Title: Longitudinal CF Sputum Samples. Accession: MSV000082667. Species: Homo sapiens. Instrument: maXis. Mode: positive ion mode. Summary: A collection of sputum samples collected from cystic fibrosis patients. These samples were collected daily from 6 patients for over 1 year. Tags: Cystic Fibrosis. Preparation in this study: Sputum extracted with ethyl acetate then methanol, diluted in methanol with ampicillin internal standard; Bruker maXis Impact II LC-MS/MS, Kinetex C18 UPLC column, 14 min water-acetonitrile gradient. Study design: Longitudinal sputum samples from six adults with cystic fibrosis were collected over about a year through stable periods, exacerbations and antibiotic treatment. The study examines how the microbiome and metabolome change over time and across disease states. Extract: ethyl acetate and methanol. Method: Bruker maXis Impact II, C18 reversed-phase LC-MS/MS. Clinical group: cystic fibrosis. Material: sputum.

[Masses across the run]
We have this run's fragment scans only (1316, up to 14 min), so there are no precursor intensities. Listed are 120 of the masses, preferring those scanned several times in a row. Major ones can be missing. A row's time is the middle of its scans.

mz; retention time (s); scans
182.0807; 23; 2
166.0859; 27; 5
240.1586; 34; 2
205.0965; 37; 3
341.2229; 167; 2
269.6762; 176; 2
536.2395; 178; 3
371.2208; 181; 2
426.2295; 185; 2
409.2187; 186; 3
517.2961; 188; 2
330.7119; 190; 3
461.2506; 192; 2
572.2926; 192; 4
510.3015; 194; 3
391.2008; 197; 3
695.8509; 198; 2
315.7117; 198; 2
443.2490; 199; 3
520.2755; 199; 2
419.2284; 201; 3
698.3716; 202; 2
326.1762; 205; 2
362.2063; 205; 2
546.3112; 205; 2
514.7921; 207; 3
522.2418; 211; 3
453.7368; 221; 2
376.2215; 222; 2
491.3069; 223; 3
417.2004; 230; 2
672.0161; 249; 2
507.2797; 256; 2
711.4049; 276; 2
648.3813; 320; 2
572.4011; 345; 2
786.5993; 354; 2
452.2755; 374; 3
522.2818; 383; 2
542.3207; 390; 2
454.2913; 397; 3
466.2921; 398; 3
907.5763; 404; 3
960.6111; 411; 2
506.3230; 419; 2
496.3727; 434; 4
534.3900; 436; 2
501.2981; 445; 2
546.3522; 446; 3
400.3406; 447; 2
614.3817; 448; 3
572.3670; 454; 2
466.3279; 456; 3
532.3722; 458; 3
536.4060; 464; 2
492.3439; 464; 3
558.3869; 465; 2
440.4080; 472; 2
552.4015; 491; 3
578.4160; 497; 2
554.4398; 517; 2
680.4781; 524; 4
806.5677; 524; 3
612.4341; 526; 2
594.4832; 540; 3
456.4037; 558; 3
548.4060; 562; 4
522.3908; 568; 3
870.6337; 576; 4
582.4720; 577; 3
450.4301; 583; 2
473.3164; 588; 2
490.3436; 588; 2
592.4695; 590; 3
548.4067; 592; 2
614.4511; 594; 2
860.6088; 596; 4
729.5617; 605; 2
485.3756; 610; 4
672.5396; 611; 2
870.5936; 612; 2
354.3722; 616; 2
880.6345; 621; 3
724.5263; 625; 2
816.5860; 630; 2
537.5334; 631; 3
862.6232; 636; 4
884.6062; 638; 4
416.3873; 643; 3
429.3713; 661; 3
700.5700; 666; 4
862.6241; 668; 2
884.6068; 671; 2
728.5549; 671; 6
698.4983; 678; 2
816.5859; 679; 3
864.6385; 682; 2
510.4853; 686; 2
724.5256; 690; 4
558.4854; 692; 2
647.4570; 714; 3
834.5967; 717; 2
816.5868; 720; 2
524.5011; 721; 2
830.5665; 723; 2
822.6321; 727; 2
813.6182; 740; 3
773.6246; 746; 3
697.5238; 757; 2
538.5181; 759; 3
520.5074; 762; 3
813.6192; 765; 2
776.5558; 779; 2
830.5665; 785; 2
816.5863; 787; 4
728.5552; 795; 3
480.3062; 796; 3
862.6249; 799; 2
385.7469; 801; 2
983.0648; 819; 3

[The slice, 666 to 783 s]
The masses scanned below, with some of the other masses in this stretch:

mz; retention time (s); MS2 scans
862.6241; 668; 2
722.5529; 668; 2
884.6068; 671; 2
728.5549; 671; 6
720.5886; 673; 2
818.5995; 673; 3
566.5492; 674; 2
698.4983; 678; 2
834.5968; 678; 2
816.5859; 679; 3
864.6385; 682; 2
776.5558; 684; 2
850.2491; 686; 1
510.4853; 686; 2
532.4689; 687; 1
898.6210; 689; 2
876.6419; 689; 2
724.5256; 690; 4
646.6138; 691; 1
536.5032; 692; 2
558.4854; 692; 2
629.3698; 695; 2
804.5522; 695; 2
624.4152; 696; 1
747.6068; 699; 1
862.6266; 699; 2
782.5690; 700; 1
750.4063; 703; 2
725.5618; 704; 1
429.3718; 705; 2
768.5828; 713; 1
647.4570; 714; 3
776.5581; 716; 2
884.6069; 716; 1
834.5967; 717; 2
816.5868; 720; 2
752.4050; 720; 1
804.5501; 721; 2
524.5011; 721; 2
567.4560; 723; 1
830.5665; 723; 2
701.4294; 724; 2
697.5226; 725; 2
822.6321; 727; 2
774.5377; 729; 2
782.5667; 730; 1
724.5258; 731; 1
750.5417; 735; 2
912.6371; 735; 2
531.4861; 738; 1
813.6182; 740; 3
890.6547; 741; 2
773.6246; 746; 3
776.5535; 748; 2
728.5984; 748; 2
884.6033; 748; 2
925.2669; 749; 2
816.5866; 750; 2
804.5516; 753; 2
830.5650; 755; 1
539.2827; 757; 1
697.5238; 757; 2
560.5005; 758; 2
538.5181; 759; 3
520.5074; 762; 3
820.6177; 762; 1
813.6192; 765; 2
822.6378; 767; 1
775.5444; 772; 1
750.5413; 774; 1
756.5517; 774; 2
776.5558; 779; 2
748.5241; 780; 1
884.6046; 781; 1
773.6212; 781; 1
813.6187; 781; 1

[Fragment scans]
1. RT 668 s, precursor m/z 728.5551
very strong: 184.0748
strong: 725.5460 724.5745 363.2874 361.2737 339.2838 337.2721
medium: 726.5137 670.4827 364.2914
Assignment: Ion formula C41H79NO7P+; adduct and structure open. This scan alone may not settle the call. (p = 0.96).
Peak assignments: 337.2721 C21H37O3+; 361.2737 C23H37O3+; 363.2874 C23H39O3+

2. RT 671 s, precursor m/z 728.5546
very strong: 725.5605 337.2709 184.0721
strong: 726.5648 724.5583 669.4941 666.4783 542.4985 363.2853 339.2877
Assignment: Ion formula C41H79NO7P+; adduct and structure open. This scan alone may not settle the call.

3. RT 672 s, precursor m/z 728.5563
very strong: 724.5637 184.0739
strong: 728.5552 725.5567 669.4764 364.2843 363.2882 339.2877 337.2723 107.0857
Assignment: Ion formula probably C41H79NO7P+.

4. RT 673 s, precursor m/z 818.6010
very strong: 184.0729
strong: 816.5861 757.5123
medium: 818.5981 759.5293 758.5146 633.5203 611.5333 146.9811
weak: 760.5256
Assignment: Ion formula probably C48H85NO7P+. This scan alone may not settle the call. (p = 0.77).
Peak assignments: 759.5293 C45H76O7P+ (C3H9N lost); 818.5981 C48H85NO7P+ precursor

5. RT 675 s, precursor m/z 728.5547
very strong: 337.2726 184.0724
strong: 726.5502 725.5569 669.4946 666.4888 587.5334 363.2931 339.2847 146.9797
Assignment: Ion formula C41H79NO7P+; adduct and structure open. This scan alone may not settle the call.

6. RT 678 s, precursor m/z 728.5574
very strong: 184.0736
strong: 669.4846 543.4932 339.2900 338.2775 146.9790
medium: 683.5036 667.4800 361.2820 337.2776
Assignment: Ion formula probably C41H79NO7P+. (p = 0.58).
Peak assignments: 339.2900 C24H37N+•; 543.4932 C40H63+; 669.4846 C38H70O7P+ (C3H9N lost)

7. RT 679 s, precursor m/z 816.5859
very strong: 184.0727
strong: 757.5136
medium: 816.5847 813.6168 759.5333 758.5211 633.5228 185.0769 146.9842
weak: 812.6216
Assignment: Ion formula probably C46H84NNaO7P+. (p = 0.66).
Peak assignments: 146.9842 C4H4O4P+; 633.5228 C43H69O3+; 757.5136 C43H75NaO7P+ (C3H9N lost)

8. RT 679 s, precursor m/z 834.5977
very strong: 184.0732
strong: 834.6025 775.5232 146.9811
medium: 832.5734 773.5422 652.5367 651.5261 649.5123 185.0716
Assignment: Probably PC 40:6, C48H84NO8P, as [M+H]+. (p = 0.82).
Peak assignments: 649.5123 C36H74O7P+; 773.5422 C46H78O7P+ (C2H7NO lost); 775.5232 C45H76O8P+ (C3H9N lost); 834.6025 C48H85NO8P+ precursor

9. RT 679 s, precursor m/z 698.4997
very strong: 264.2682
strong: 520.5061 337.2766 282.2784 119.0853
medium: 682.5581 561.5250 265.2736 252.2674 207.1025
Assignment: Ion formula probably C42H68NO7+. This scan alone may not settle the call. (p = 0.72).
Peak assignments: 119.0853 C9H11+; 252.2674 C17H34N+; 264.2682 C18H34N+; 282.2784 C18H36NO+; 337.2766 C24H35N+•

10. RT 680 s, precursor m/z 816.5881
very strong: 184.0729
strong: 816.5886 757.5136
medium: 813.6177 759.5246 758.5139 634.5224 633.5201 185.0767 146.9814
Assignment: Ion formula probably C46H84NNaO7P+. (p = 0.66).
Peak assignments: 146.9814 C2H5NaO4P+; 757.5136 C43H75NaO7P+ (C3H9N lost); 759.5246 C43H77NaO7P+ (C3H7N lost); 816.5886 C46H84NNaO7P+ precursor

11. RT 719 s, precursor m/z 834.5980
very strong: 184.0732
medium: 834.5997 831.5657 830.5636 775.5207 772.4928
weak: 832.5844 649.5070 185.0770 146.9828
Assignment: C48H85NO8P+; most likely C48H84NO8P as [M+H]+. No structure assigned. (p = 0.94) Class: Glycerophospholipids.

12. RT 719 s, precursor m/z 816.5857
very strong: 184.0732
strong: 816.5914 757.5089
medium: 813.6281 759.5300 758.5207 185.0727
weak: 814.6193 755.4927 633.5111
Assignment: Ion formula probably C46H84NNaO7P+. (p = 0.85).
Peak assignments: 757.5089 C43H75NaO7P+ (C3H9N lost); 816.5914 C46H84NNaO7P+ precursor

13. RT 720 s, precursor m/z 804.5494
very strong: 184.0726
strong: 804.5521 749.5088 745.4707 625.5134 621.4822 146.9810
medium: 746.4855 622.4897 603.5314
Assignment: C46H79NO8P+; most likely C46H78NO8P as [M+H]+. No structure assigned. (p = 0.87).
Peak assignments: 603.5314 C39H71O4+; 621.4822 C34H70O7P+; 749.5088 C43H74O8P+ (C3H5N lost); 804.5521 C46H79NO8P+ precursor

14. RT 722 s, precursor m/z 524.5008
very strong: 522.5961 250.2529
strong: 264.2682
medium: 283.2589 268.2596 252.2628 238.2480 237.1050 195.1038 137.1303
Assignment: Tentatively the lipid Cer 33:1;O2 (C33H65NO3, [M+H]+). (p = 0.58).
Peak assignments: 250.2529 C17H32N+; 264.2682 C18H34N+

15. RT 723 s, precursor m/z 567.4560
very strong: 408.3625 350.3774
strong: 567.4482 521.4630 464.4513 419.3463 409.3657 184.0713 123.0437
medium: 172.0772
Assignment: Ion formula probably C33H63N2O3S+. This scan alone may not settle the call.

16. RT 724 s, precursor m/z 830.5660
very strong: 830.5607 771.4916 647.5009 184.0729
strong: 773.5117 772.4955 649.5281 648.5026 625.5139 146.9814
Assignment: Probably PC 38:5, C46H82NO8P, as [M+Na]+. (p = 0.89).
Peak assignments: 146.9814 C2H5NaO4P+; 771.4916 C43H73NaO8P+ (C3H9N lost); 772.4955 C43H74NaO8P+•; 830.5607 C46H82NNaO8P+ precursor

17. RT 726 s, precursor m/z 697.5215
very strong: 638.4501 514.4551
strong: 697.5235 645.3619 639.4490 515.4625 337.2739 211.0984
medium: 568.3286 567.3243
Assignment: Ion formula probably C37H75N2NaO6P+. This scan alone may not settle the call.

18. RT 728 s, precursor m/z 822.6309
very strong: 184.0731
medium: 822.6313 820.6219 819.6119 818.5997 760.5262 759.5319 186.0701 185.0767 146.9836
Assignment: C48H89NO7P+; most likely C48H88NO7P as [M+H]+. No structure assigned. This scan alone may not settle the call. (p = 0.77).
Peak assignments: 146.9836 C4H4O4P+; 822.6313 C48H89NO7P+ precursor

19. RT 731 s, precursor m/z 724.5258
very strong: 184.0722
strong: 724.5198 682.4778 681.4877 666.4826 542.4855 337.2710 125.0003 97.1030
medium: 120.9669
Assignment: Ion formula probably C41H75NO7P+. (p = 0.75).
Peak assignments: 125.0003 C2H6O4P+; 666.4826 C38H69NO6P+ (C3H6O lost); 682.4778 C38H69NO7P+ (C3H6 lost); 724.5198 C41H75NO7P+ precursor

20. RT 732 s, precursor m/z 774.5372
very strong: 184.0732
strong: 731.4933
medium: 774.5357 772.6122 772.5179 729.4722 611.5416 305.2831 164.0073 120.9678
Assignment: Ion formula probably C43H78NNaO7P+. Another ion of the same compound would help confirm this. (p = 0.90).
Peak assignments: 120.9678 C2H2O4P+; 164.0073 C2H8NNaO4P+; 305.2831 C21H37O+; 731.4933 C41H73NaO7P+ (C2H5N lost); 774.5357 C43H78NNaO7P+ precursor

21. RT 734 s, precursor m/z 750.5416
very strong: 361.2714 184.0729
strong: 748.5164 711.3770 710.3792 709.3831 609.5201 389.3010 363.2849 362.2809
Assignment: Ion formula probably C43H77NO7P+.

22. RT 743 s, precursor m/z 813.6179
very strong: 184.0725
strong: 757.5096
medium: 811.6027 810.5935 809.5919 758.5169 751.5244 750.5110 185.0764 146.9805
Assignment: Probably PC 38:3, C46H86NO8P, as [M+H]+. The selected precursor is its M+1 isotope peak. (p = 0.88)

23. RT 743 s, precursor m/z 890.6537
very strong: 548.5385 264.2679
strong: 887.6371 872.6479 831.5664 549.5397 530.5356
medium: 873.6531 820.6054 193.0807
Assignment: Probably Hex2Cer 36:1;O2, C48H91NO13, as [M+H]+. (p = 0.87).
Peak assignments: 264.2679 C18H34N+; 548.5385 C36H70NO2+; 820.6054 C48H84O10+•

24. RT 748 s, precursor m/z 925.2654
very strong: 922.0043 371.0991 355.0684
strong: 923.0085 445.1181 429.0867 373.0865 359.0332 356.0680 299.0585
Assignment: Likely siloxane background ion. (p = 0.95)

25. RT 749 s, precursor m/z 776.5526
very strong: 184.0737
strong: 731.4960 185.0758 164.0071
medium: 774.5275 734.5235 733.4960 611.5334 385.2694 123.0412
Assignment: Ion formula probably C45H79NO7P+. This scan alone may not settle the call. (p = 0.70).
Peak assignments: 385.2694 C18H42O6P+; 731.4960 C43H72O7P+ (C2H7N lost)

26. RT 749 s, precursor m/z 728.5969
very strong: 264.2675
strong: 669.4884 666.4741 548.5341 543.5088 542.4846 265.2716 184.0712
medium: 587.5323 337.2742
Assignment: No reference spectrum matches. Formula: undetermined. Neutral losses: C6H12O6 to 548.5341.

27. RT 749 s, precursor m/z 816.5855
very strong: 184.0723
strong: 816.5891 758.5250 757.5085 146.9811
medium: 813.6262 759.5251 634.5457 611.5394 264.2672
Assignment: Ion formula probably C46H84NNaO7P+. (p = 0.66). Class: Glycerophospholipids.
Peak assignments: 146.9811 C2H5NaO4P+; 264.2672 C18H34N+; 611.5394 C41H71O3+; 757.5085 C43H75NaO7P+ (C3H9N lost); 759.5251 C43H77NaO7P+ (C3H7N lost); 816.5891 C46H84NNaO7P+ precursor

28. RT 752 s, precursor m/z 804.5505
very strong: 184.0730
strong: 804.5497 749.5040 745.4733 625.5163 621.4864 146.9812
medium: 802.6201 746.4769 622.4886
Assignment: C46H79NO8P+; most likely C46H78NO8P as [M+H]+. No structure assigned. This scan alone may not settle the call. (p = 0.84).
Peak assignments: 621.4864 C41H65O4+; 804.5497 C46H79NO8P+ precursor

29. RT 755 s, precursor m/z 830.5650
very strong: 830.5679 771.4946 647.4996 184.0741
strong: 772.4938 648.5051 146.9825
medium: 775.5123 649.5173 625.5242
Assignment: [M+Na]+ of PC 38:5, C46H82NO8P. (p = 0.90).
Peak assignments: 771.4946 C43H73NaO8P+ (C3H9N lost); 775.5123 C42H75NNaO8P+•; 830.5679 C46H82NNaO8P+ precursor

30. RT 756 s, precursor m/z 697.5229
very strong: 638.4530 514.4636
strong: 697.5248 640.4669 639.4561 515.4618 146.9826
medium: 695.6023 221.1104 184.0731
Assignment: C37H75N2NaO6P+; most likely C37H75N2O6P as [M+Na]+. No structure assigned. (p = 0.75). Class: Sphingolipids.
Peak assignments: 640.4669 C34H68NNaO6P+ (C3H7N lost); 697.5248 C37H75N2NaO6P+ precursor

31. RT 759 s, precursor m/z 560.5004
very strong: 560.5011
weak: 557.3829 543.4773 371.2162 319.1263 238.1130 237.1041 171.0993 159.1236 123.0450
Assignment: Ion formula C34H67NNaO3+; adduct and structure open. Another ion of the same compound would help confirm this.

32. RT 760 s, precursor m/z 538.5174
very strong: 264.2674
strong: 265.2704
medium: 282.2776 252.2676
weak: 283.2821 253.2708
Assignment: ceramide; Cer 18:1;O2/16:0; C34H67NO3; [M+H]+.
Peak assignments: 252.2676 C17H34N+; 264.2674 C18H34N+; 282.2776 C18H36NO+

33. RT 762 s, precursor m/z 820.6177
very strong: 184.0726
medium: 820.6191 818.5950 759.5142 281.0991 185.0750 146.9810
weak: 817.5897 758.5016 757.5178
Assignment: Tentatively the lipid PC O-40:6 (C48H86NO7P, [M+H]+). This scan alone may not settle the call. (p = 0.69)

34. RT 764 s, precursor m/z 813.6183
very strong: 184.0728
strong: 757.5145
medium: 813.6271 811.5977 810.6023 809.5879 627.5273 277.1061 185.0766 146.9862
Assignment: Probably PC 38:3, C46H86NO8P, as [M+H]+. The selected precursor is its M+1 isotope peak. (p = 0.82)

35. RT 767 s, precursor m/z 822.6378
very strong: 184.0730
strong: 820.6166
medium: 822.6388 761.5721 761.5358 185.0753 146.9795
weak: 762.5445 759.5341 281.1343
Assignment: Probably PC O-40:5, C48H88NO7P, as [M+H]+. This scan alone may not settle the call. (p = 0.84)

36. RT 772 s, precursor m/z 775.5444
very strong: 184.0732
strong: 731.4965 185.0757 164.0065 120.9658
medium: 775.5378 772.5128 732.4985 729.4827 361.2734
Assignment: Ion formula probably C45H77NO7P+. The selected precursor is its M+1 isotope peak. (p = 0.74)

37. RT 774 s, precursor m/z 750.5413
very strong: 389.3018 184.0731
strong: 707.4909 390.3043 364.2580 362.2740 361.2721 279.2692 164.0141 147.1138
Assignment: Ion formula probably C43H77NO7P+.

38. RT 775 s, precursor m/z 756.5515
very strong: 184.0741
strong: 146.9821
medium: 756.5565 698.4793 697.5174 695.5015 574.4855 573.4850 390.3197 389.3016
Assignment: Probably PC 34:3, C42H78NO8P, as [M+H]+. (p = 0.81).
Peak assignments: 390.3197 C21H44NO5+; 573.4850 C37H65O4+; 695.5015 C40H72O7P+ (C2H7NO lost); 697.5174 C40H74O7P+ (C2H5NO lost); 756.5565 C42H79NO8P+ precursor

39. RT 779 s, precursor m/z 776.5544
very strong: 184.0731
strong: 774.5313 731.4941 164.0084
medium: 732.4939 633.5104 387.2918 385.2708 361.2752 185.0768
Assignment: Ion formula probably C45H79NO7P+. This scan alone may not settle the call. (p = 0.73).
Peak assignments: 361.2752 C26H35N+•; 732.4939 C42H71NO7P+ (C3H8 lost)

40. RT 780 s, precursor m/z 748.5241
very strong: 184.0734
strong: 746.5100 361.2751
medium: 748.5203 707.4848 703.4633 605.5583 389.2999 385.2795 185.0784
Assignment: Ion formula probably C43H75NO7P+. (p = 0.65).
Peak assignments: 361.2751 C26H35N+•; 748.5203 C43H75NO7P+ precursor

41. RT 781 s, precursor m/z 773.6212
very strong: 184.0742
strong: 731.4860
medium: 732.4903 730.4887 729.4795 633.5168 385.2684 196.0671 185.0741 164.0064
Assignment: Tentatively the lipid PC O-36:2 (C44H86NO7P, [M+H]+). The selected precursor is its M+1 isotope peak. (p = 0.53)

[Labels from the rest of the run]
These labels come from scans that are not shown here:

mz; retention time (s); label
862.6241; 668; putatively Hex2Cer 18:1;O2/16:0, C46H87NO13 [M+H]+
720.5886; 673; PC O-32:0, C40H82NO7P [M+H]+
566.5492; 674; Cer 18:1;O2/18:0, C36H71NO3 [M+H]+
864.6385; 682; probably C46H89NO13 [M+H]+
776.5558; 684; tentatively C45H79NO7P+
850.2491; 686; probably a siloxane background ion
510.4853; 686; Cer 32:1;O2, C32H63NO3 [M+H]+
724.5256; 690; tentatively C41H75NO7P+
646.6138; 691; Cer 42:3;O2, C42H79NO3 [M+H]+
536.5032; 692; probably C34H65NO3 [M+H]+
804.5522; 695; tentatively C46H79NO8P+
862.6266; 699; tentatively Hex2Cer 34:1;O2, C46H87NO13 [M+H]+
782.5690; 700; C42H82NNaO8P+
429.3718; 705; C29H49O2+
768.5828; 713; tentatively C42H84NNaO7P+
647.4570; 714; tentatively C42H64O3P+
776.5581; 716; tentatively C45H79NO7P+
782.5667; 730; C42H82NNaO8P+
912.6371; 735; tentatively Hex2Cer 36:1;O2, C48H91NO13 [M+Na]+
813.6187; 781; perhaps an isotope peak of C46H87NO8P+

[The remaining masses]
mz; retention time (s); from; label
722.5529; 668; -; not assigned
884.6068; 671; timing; probably [M+Na]+ of the molecule that gives 862.6241 (putatively Hex2Cer 18:1;O2/16:0)
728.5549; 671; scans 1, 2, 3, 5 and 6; probably C41H79NO7P+
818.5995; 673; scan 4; tentatively C48H85NO7P+
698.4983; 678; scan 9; tentatively C42H68NO7+
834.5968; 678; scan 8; likely PC 40:6, C48H84NO8P [M+H]+
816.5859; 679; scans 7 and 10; tentatively C46H84NNaO7P+
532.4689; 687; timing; probably [M+Na]+ of the molecule that gives 510.4853 (Cer 32:1;O2)
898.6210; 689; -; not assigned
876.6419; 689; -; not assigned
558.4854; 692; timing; probably [M+Na]+ of the molecule that gives 536.5032 (C34H65NO3)
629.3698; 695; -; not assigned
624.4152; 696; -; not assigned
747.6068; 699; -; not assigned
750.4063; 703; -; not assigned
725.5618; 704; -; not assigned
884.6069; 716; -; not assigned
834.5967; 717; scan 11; probably C48H84NO8P [M+H]+
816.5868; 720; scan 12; tentatively C46H84NNaO7P+
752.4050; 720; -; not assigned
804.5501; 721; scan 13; probably C46H78NO8P [M+H]+
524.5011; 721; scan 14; tentatively Cer 33:1;O2, C33H65NO3 [M+H]+
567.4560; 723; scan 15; tentatively C33H63N2O3S+
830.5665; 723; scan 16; likely PC 38:5, C46H82NO8P [M+Na]+
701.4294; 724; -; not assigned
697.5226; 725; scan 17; tentatively C37H75N2NaO6P+
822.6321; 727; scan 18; probably C48H88NO7P [M+H]+
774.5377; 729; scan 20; tentatively C43H78NNaO7P+
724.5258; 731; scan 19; tentatively C41H75NO7P+
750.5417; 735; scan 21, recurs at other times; tentatively C43H77NO7P+ (perhaps background, or a peak's tail)
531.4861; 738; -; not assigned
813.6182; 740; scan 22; perhaps an isotope peak of C46H87NO8P+
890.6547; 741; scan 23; likely Hex2Cer 36:1;O2, C48H91NO13 [M+H]+
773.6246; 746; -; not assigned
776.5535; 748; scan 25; tentatively C45H79NO7P+
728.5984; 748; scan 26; not assigned
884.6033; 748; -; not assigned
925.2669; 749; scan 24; probably a siloxane background ion
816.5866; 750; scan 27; tentatively C46H84NNaO7P+
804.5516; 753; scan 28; probably C46H78NO8P [M+H]+
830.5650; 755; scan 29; PC 38:5, C46H82NO8P [M+Na]+
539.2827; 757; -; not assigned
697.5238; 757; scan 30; probably C37H75N2O6P [M+Na]+
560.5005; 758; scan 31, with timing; probably [M+Na]+ of the molecule that gives 538.5181 (Cer 18:1;O2/16:0)
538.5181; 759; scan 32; Cer 18:1;O2/16:0, C34H67NO3 [M+H]+
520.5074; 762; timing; probably [M+H-H2O]+ of the molecule that gives 538.5181 (Cer 18:1;O2/16:0)
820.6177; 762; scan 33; tentatively PC O-40:6, C48H86NO7P [M+H]+
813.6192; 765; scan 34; perhaps an isotope peak of C46H87NO8P+
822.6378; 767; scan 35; likely PC O-40:5, C48H88NO7P [M+H]+
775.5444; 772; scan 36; perhaps an isotope peak of C45H77NO7P+
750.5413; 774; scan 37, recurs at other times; tentatively C43H77NO7P+ (perhaps background, or a peak's tail)
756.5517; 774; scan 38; likely PC 34:3, C42H78NO8P [M+H]+
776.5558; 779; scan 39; tentatively C45H79NO7P+
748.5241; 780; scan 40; tentatively C43H75NO7P+
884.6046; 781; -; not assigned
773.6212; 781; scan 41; perhaps an isotope peak of C44H87NO7P+

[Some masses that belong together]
- At 668 s, 2 masses probably come from one molecule, putatively Hex2Cer 18:1;O2/16:0 (C46H87NO13): 862.6241 [M+H]+ and 884.6068 [M+Na]+.
- At 686 s, 2 masses probably come from one molecule, Cer 32:1;O2 (C32H63NO3): 510.4853 [M+H]+ and 532.4689 [M+Na]+.
- At 692 s, 2 masses probably come from one molecule, C34H65NO3: 536.5032 [M+H]+ and 558.4854 [M+Na]+.
- At 759 s, 3 masses probably come from one molecule, Cer 18:1;O2/16:0 (C34H67NO3): 538.5181 [M+H]+, 560.5005 [M+Na]+ and 520.5074 [M+H-H2O]+.